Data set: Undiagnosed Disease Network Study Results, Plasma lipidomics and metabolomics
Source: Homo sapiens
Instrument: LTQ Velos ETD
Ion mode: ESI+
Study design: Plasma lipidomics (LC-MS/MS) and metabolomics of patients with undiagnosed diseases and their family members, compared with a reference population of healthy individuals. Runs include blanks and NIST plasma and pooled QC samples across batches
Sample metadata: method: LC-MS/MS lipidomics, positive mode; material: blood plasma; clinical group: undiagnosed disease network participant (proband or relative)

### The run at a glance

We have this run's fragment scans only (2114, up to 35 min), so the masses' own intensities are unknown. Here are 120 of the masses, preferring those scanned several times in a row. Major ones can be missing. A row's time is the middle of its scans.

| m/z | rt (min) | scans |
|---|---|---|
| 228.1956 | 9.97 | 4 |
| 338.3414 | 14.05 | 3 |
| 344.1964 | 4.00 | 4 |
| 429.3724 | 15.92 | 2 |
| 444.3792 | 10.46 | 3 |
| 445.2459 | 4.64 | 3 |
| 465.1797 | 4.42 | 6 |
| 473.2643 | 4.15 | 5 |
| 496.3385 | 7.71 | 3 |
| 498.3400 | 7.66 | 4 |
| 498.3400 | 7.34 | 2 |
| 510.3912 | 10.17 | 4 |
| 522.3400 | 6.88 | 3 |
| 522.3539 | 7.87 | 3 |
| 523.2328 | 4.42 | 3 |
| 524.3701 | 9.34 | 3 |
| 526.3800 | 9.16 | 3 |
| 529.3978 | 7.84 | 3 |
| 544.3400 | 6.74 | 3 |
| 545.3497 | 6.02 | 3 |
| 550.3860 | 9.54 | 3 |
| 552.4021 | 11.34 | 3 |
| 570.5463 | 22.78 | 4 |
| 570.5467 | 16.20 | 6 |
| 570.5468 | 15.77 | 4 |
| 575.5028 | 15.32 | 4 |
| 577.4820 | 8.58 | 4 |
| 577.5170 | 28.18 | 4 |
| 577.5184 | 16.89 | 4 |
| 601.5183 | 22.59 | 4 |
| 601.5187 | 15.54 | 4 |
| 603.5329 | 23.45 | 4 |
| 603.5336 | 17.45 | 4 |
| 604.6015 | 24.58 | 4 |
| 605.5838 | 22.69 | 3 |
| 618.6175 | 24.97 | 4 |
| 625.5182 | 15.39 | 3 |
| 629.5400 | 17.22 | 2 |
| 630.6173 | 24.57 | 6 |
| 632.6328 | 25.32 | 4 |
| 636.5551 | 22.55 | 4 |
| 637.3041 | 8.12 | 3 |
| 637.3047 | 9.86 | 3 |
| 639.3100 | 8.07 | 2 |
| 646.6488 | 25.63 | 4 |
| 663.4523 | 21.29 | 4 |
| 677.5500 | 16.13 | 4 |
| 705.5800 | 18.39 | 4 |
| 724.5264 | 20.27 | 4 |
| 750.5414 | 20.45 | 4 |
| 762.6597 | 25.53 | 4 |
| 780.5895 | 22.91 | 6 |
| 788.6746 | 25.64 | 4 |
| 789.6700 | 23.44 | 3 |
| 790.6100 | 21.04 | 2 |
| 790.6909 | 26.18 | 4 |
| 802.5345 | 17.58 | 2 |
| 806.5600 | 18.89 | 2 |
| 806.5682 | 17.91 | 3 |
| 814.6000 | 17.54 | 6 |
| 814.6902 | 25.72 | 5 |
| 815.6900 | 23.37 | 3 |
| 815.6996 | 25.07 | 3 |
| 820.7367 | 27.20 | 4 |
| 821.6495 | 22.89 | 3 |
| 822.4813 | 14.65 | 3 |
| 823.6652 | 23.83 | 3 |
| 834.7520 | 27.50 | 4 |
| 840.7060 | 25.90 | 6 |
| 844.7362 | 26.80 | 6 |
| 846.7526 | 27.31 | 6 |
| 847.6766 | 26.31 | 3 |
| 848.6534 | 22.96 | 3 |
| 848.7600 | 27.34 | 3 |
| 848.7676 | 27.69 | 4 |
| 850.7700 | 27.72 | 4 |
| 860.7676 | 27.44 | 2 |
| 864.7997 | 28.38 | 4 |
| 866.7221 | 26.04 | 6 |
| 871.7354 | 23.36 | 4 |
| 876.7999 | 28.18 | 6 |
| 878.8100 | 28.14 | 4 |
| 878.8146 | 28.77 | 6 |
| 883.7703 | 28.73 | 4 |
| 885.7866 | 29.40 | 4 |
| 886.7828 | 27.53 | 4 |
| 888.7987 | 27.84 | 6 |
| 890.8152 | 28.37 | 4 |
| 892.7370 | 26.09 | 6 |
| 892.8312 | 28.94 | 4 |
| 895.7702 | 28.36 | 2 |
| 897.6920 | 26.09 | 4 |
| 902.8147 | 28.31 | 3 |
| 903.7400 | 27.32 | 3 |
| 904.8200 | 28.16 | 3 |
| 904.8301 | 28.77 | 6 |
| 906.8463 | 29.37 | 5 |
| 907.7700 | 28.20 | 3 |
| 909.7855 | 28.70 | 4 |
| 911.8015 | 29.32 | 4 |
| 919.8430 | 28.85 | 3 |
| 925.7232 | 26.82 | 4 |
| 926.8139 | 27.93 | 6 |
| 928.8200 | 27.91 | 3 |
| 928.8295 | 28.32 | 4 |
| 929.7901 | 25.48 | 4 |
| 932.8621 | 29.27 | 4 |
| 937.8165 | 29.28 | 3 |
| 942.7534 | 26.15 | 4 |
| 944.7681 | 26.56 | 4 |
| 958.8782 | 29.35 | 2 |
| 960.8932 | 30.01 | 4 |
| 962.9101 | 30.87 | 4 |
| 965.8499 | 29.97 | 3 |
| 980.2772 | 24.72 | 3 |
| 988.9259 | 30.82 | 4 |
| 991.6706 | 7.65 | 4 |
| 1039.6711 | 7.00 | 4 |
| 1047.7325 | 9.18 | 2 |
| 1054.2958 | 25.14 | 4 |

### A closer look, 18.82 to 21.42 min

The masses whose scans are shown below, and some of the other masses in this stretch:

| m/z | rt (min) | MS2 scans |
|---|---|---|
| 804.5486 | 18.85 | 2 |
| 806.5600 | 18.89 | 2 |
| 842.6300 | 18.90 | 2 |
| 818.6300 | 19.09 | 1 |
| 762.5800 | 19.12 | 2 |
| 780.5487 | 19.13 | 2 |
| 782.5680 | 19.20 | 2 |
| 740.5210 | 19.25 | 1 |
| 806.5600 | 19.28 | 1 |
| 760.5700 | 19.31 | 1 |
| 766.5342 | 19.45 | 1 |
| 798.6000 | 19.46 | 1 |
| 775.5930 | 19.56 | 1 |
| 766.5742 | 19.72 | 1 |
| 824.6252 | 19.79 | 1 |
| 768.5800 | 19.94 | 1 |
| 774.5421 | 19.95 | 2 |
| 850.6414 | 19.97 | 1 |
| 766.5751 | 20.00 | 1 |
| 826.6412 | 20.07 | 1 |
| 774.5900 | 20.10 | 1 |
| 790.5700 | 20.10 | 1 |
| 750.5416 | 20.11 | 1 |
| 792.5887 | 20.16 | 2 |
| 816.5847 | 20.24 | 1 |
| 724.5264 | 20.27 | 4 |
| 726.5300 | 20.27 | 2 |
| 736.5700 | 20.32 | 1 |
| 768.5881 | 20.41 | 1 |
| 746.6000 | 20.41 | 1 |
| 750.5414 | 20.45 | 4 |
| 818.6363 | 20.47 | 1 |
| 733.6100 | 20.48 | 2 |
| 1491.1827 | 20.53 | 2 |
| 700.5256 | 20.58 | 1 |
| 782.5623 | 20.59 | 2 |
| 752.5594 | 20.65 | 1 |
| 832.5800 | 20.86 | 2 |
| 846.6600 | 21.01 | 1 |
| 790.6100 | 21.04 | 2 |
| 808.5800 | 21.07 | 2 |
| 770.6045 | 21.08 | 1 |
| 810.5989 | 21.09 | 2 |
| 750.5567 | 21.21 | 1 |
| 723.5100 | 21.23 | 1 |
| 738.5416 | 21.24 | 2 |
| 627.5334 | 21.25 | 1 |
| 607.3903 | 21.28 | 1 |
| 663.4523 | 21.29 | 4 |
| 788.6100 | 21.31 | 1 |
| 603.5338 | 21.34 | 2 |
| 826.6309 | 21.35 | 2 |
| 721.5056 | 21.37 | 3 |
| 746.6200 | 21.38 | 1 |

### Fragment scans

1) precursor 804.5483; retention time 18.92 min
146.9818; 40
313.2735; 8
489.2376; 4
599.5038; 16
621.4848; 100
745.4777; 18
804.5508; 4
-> C44H80NNaO8P+; most likely C44H80NO8P as [M+Na]+. No structure assigned. Class: Glycerophospholipids.
Peaks:
- 804.5508 = C44H80NNaO8P+ precursor
- 745.4777 = C41H71NaO8P+ (C3H9N lost)
- 599.5038 = C39H67O4+
- 489.2376 = C25H39NaO6P+
- 313.2735 = C19H37O3+
- 146.9818 = C2H5NaO4P+

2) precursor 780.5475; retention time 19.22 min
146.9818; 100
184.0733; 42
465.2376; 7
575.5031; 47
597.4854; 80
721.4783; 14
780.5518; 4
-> C42H80NNaO8P+; most likely C42H80NO8P as [M+Na]+. No structure assigned. Class: Glycerophospholipids.
Peaks:
- 780.5518 = C42H80NNaO8P+ precursor
- 721.4783 = C39H71NaO8P+ (C3H9N lost)
- 465.2376 = C23H39NaO6P+
- 146.9818 = C2H5NaO4P+

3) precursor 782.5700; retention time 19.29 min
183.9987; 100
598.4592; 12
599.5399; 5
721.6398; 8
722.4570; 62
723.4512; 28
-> Ion formula probably C44H81NO8P+. This scan alone may not settle the call.

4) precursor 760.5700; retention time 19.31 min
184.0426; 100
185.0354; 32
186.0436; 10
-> Ion formula probably C45H78NO8+. This scan alone may not settle the call. Much of the strong signal is not assigned to this ion.

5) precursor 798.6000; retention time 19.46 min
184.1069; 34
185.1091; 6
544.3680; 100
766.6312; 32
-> Ion formula probably C45H85NO8P+. Much of the strong signal is not assigned to this ion.

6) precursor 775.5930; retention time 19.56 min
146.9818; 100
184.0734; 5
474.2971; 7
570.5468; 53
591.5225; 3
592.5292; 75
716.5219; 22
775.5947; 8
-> Ion formula probably C42H84N2O8P+. This scan alone may not settle the call.
Peaks:
- 775.5947 = C42H84N2O8P+ precursor
- 716.5219 = C39H75NO8P+ (C3H9N lost)
- 592.5292 = C37H70NO4+
- 570.5468 = C35H72NO4+
- 474.2971 = C24H45NO6P+
- 184.0734 = C5H15NO4P+

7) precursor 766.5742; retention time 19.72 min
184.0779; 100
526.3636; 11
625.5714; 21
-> Ion formula probably C44H81NO7P+. Much of the strong signal is not assigned to this ion.

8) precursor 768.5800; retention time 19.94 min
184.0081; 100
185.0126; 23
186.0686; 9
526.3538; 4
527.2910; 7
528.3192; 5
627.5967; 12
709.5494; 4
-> A weak lead: PC 36:3, C44H82NO8P, [M+H-H2O]+. The selected precursor is its M+2 isotope peak.

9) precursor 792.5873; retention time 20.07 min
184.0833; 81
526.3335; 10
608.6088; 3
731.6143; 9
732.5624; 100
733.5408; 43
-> Ion formula probably C46H83NO7P+.

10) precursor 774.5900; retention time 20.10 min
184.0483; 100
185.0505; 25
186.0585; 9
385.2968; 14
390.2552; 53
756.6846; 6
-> Ion formula probably C46H80NO8+. This scan alone may not settle the call. Much of the strong signal is not assigned to this ion.

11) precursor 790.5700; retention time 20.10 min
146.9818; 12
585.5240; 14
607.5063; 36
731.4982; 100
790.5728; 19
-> C44H82NNaO7P+; most likely C44H82NO7P as [M+Na]+. No structure assigned. Class: Glycerophospholipids.
Peaks:
- 790.5728 = C44H82NNaO7P+ precursor
- 731.4982 = C41H73NaO7P+ (C3H9N lost)
- 146.9818 = C2H5NaO4P+

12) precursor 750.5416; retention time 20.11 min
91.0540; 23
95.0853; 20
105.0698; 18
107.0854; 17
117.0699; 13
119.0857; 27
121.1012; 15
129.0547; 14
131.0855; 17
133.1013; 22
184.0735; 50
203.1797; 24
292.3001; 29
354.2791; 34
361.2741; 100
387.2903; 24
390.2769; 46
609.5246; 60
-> Ion formula C43H77NO7P+; adduct and structure open.
Peaks:
- 609.5246 = C41H69O3+
- 390.2769 = C20H41NO4P+
- 387.2903 = C25H39O3+
- 361.2741 = C23H37O3+
- 354.2791 = C24H36NO+
- 292.3001 = C20H38N+
- 203.1797 = C15H23+
- 184.0735 = C5H15NO4P+
- 133.1013 = C10H13+
- 131.0855 = C10H11+
- 129.0547 = C6H9O3+
- 121.1012 = C9H13+
- 119.0857 = C9H11+
- 117.0699 = C9H9+
- 107.0854 = C8H11+
- 105.0698 = C8H9+
- 95.0853 = C7H11+
- 91.0540 = C7H7+

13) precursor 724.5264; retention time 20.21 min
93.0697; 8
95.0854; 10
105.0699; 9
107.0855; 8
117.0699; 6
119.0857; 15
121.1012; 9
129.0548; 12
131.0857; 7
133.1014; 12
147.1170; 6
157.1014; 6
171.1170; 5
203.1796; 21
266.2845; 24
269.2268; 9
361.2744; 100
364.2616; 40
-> Ion formula C41H75NO7P+; adduct and structure open. Class: Glycerophospholipids.
Peaks:
- 361.2744 = C23H37O3+
- 269.2268 = C20H29+
- 266.2845 = C18H36N+
- 203.1796 = C15H23+
- 171.1170 = C13H15+
- 157.1014 = C12H13+
- 147.1170 = C11H15+
- 133.1014 = C10H13+
- 131.0857 = C10H11+
- 129.0548 = C6H9O3+
- 121.1012 = C9H13+
- 119.0857 = C9H11+
- 117.0699 = C9H9+
- 107.0855 = C8H11+
- 105.0699 = C8H9+
- 95.0854 = C7H11+
- 93.0697 = C7H9+

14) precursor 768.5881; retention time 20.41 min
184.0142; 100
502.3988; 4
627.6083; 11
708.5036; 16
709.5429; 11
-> Ion formula probably C44H83NO7P+.

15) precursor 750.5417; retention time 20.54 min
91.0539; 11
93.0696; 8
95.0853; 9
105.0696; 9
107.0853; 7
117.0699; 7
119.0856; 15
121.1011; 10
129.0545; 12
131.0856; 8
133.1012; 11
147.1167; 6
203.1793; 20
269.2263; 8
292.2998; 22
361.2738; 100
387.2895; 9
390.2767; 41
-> Ion formula C43H77NO7P+; adduct and structure open.
Peaks:
- 390.2767 = C20H41NO4P+
- 387.2895 = C25H39O3+
- 361.2738 = C23H37O3+
- 292.2998 = C20H38N+
- 269.2263 = C20H29+
- 203.1793 = C15H23+
- 147.1167 = C11H15+
- 133.1012 = C10H13+
- 131.0856 = C10H11+
- 129.0545 = C6H9O3+
- 121.1011 = C9H13+
- 119.0856 = C9H11+
- 117.0699 = C9H9+
- 107.0853 = C8H11+
- 105.0696 = C8H9+
- 95.0853 = C7H11+
- 93.0696 = C7H9+
- 91.0539 = C7H7+

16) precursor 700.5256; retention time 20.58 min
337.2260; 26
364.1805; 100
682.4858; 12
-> Probably PE 34:1, C39H76NO8P, as [M+H-H2O]+.
Peaks:
- 337.2260 = C19H31NO4+•

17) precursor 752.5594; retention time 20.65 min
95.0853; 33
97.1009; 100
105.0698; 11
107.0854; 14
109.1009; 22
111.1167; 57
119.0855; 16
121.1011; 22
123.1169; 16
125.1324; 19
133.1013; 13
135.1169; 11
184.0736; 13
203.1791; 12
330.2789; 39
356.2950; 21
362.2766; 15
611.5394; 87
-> Ion formula C43H79NO7P+; adduct and structure open. Class: Glycerophospholipids.
Peaks:
- 611.5394 = C41H71O3+
- 356.2950 = C24H38NO+
- 330.2789 = C22H36NO+
- 203.1791 = C15H23+
- 184.0736 = C5H15NO4P+
- 135.1169 = C10H15+
- 133.1013 = C10H13+
- 125.1324 = C9H17+
- 123.1169 = C9H15+
- 121.1011 = C9H13+
- 119.0855 = C9H11+
- 111.1167 = C8H15+
- 109.1009 = C8H13+
- 107.0854 = C8H11+
- 105.0698 = C8H9+
- 97.1009 = C7H13+
- 95.0853 = C7H11+

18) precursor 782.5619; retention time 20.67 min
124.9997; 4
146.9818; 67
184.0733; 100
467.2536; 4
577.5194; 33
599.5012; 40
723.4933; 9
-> Ion formula C42H82NNaO8P+; adduct and structure open. Class: Glycerophospholipids.
Peaks:
- 723.4933 = C39H73NaO8P+ (C3H9N lost)
- 577.5194 = C37H69O4+
- 467.2536 = C23H41NaO6P+
- 146.9818 = C2H5NaO4P+

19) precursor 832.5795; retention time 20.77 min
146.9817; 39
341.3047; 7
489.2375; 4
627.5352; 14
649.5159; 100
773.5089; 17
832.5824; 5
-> A weak lead: PC 38:4, C46H84NO8P, [M+Na]+.
Peaks:
- 832.5824 = C46H84NNaO8P+ precursor
- 773.5089 = C43H75NaO8P+ (C3H9N lost)
- 627.5352 = C41H71O4+
- 489.2375 = C25H39NaO6P+
- 341.3047 = C21H41O3+
- 146.9817 = C2H5NaO4P+

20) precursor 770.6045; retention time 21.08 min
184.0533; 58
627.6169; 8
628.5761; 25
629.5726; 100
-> Ion formula probably C44H85NO7P+.

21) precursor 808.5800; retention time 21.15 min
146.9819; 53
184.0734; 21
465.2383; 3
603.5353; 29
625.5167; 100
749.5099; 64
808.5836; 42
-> Ion formula probably C44H84NNaO8P+. Class: Glycerophospholipids.
Peaks:
- 808.5836 = C44H84NNaO8P+ precursor
- 749.5099 = C41H75NaO8P+ (C3H9N lost)
- 603.5353 = C39H71O4+
- 146.9819 = C2H5NaO4P+

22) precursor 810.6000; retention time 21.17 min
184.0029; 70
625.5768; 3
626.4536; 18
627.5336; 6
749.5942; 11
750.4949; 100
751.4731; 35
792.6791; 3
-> Ion formula probably C46H85NO8P+. This scan alone may not settle the call. Much of the strong signal is not assigned to this ion.

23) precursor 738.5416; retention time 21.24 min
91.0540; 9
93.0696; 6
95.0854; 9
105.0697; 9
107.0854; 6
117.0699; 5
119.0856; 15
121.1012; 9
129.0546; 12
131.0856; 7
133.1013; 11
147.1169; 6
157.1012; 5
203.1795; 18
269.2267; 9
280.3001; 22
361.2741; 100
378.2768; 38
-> Ion formula C42H77NO7P+; adduct and structure open. Class: Glycerophospholipids.
Peaks:
- 378.2768 = C19H41NO4P+
- 361.2741 = C23H37O3+
- 280.3001 = C19H38N+
- 269.2267 = C20H29+
- 203.1795 = C15H23+
- 157.1012 = C12H13+
- 147.1169 = C11H15+
- 133.1013 = C10H13+
- 131.0856 = C10H11+
- 129.0546 = C6H9O3+
- 121.1012 = C9H13+
- 119.0856 = C9H11+
- 117.0699 = C9H9+
- 107.0854 = C8H11+
- 105.0697 = C8H9+
- 95.0854 = C7H11+
- 93.0696 = C7H9+
- 91.0540 = C7H7+

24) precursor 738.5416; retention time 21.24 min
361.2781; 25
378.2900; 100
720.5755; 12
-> Ion formula probably C42H77NO7P+. This scan alone may not settle the call.

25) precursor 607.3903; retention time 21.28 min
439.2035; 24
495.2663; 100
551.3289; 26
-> C38H56O4P+; most likely C38H55O4P as [M+H]+. No structure assigned. Class: Organic phosphoric acids and derivatives.
Peaks:
- 551.3289 = C34H48O4P+ (C4H8 lost)
- 495.2663 = C30H40O4P+
- 439.2035 = C26H32O4P+
Candidates for C38H55O4P [M+H]+, with the chance of each:
- CC(C)(C)c1ccc(OP(=O)(Oc2ccc(C(C)(C)C)cc2C(C)(C)C)Oc2ccc(C(C)(C)C)cc2C(C)(C)C)cc1 (in silico) 16%
- (2-tert-butylphenyl) bis(2,4-ditert-butylphenyl) phosphate, CC(C)(C)c1ccc(OP(=O)(Oc2ccccc2C(C)(C)C)Oc2ccc(C(C)(C)C)cc2C(C)(C)C)c(C(C)(C)C)c1 4%
- something else 80%

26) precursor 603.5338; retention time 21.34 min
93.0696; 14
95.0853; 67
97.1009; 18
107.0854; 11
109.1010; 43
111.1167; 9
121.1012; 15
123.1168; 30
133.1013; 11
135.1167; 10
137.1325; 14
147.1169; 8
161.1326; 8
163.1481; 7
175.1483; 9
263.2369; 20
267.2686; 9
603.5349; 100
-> Ion formula C39H71O4+; adduct and structure open.
Peaks:
- 603.5349 = C39H71O4+ precursor
- 267.2686 = C18H35O+
- 263.2369 = C18H31O+
- 175.1483 = C13H19+
- 163.1481 = C12H19+
- 161.1326 = C12H17+
- 147.1169 = C11H15+
- 137.1325 = C10H17+
- 135.1167 = C10H15+
- 133.1013 = C10H13+
- 123.1168 = C9H15+
- 121.1012 = C9H13+
- 111.1167 = C8H15+
- 109.1010 = C8H13+
- 107.0854 = C8H11+
- 97.1009 = C7H13+
- 95.0853 = C7H11+
- 93.0696 = C7H9+

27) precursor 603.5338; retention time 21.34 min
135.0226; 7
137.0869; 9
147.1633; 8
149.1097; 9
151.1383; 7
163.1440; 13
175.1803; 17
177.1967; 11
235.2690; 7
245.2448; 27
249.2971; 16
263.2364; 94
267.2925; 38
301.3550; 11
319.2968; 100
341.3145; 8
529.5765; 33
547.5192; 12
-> Ion formula probably C39H71O4+.

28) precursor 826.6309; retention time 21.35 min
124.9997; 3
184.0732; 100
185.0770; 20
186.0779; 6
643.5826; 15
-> Ion formula C47H89NO8P+; adduct and structure open.
Peaks:
- 643.5826 = C46H75O+
- 184.0732 = C5H15NO4P+

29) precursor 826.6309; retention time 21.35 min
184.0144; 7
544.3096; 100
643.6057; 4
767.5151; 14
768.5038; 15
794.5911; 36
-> Ion formula probably C47H89NO8P+. Much of the strong signal is not assigned to this ion.

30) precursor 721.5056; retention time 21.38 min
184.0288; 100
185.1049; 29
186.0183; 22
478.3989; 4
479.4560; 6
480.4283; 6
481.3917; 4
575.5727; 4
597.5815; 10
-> Ion formula probably C38H73O12+. This scan alone may not settle the call. Much of the strong signal is not assigned to this ion.

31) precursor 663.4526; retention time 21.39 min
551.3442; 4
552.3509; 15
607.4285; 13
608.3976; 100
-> [M+H]+ of C42H63O4P, probably Tris(2,4-di-tert-butylphenyl)phosphate, CC(C)(C)c1ccc(OP(=O)(Oc2ccc(C(C)(C)C)cc2C(C)(C)C)Oc2ccc(C(C)(C)C)cc2C(C)(C)C)c(C(C)(C)C)c1. Class: Organic phosphoric acids and derivatives. This scan alone may not settle the call.
Peaks:
- 608.3976 = C38H57O4P+•
- 607.4285 = C39H60O3P+ (C3H4O lost)
Candidates for C42H63O4P [M+H]+, with the chance of each:
- Tris(2,4-di-tert-butylphenyl)phosphate, CC(C)(C)c1ccc(OP(=O)(Oc2ccc(C(C)(C)C)cc2C(C)(C)C)Oc2ccc(C(C)(C)C)cc2C(C)(C)C)c(C(C)(C)C)c1 78%
- something else 22%

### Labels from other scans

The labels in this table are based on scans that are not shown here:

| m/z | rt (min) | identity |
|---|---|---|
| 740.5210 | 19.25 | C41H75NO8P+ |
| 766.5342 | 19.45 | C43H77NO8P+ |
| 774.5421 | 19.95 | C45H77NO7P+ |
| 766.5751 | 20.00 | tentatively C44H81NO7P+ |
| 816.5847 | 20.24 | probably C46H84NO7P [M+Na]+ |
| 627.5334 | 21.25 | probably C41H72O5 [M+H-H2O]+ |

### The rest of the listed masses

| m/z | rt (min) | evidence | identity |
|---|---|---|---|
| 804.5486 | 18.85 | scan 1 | probably C44H80NO8P [M+Na]+ |
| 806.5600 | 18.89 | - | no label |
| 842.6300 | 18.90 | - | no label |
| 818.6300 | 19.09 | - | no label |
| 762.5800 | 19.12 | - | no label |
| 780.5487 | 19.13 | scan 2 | probably C42H80NO8P [M+Na]+ |
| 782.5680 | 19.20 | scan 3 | tentatively C44H81NO8P+ |
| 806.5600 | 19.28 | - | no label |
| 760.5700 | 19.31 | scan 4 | tentatively C45H78NO8+ (the spectrum may be mixed) |
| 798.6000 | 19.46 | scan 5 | tentatively C45H85NO8P+ (the spectrum may be mixed) |
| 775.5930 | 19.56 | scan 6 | tentatively C42H84N2O8P+ |
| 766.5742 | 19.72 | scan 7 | tentatively C44H81NO7P+ (the spectrum may be mixed) |
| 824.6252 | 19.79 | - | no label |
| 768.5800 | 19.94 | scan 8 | perhaps an isotope peak of C44H81NO7P+ |
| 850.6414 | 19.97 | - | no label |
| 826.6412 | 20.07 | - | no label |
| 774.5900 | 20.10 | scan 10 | tentatively C46H80NO8+ (the spectrum may be mixed) |
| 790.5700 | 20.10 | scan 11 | probably C44H82NO7P [M+Na]+ |
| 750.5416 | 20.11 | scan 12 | C43H77NO7P+ |
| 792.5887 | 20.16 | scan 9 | tentatively C46H83NO7P+ |
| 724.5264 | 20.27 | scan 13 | C41H75NO7P+ |
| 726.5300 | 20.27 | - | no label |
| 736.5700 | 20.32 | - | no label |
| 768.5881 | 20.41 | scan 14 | tentatively C44H83NO7P+ |
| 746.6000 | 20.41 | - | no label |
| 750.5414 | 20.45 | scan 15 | C43H77NO7P+ |
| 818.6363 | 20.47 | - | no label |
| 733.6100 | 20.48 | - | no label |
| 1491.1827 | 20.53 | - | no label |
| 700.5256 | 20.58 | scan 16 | likely PE 34:1, C39H76NO8P [M+H-H2O]+ |
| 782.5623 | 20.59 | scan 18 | C42H82NNaO8P+ |
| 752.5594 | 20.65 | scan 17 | C43H79NO7P+ |
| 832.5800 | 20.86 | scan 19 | tentatively PC 38:4, C46H84NO8P [M+Na]+ |
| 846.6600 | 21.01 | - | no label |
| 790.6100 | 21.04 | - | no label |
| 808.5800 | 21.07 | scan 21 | tentatively C44H84NNaO8P+ |
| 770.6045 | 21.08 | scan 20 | tentatively C44H85NO7P+ |
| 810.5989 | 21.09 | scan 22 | tentatively C46H85NO8P+ (the spectrum may be mixed) |
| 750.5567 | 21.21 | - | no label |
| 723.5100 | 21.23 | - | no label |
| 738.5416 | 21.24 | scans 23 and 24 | C42H77NO7P+ |
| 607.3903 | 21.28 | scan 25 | probably C38H55O4P [M+H]+ |
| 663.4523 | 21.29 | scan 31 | likely Tris(2,4-di-tert-butylphenyl)phosphate, C42H63O4P [M+H]+, usually a lab contaminant |
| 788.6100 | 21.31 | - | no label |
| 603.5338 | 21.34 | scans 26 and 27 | C39H71O4+ |
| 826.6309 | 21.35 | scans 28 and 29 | C47H89NO8P+ |
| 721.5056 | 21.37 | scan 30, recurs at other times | tentatively C38H73O12+ (the spectrum may be mixed) (perhaps background, or a peak's tail) |
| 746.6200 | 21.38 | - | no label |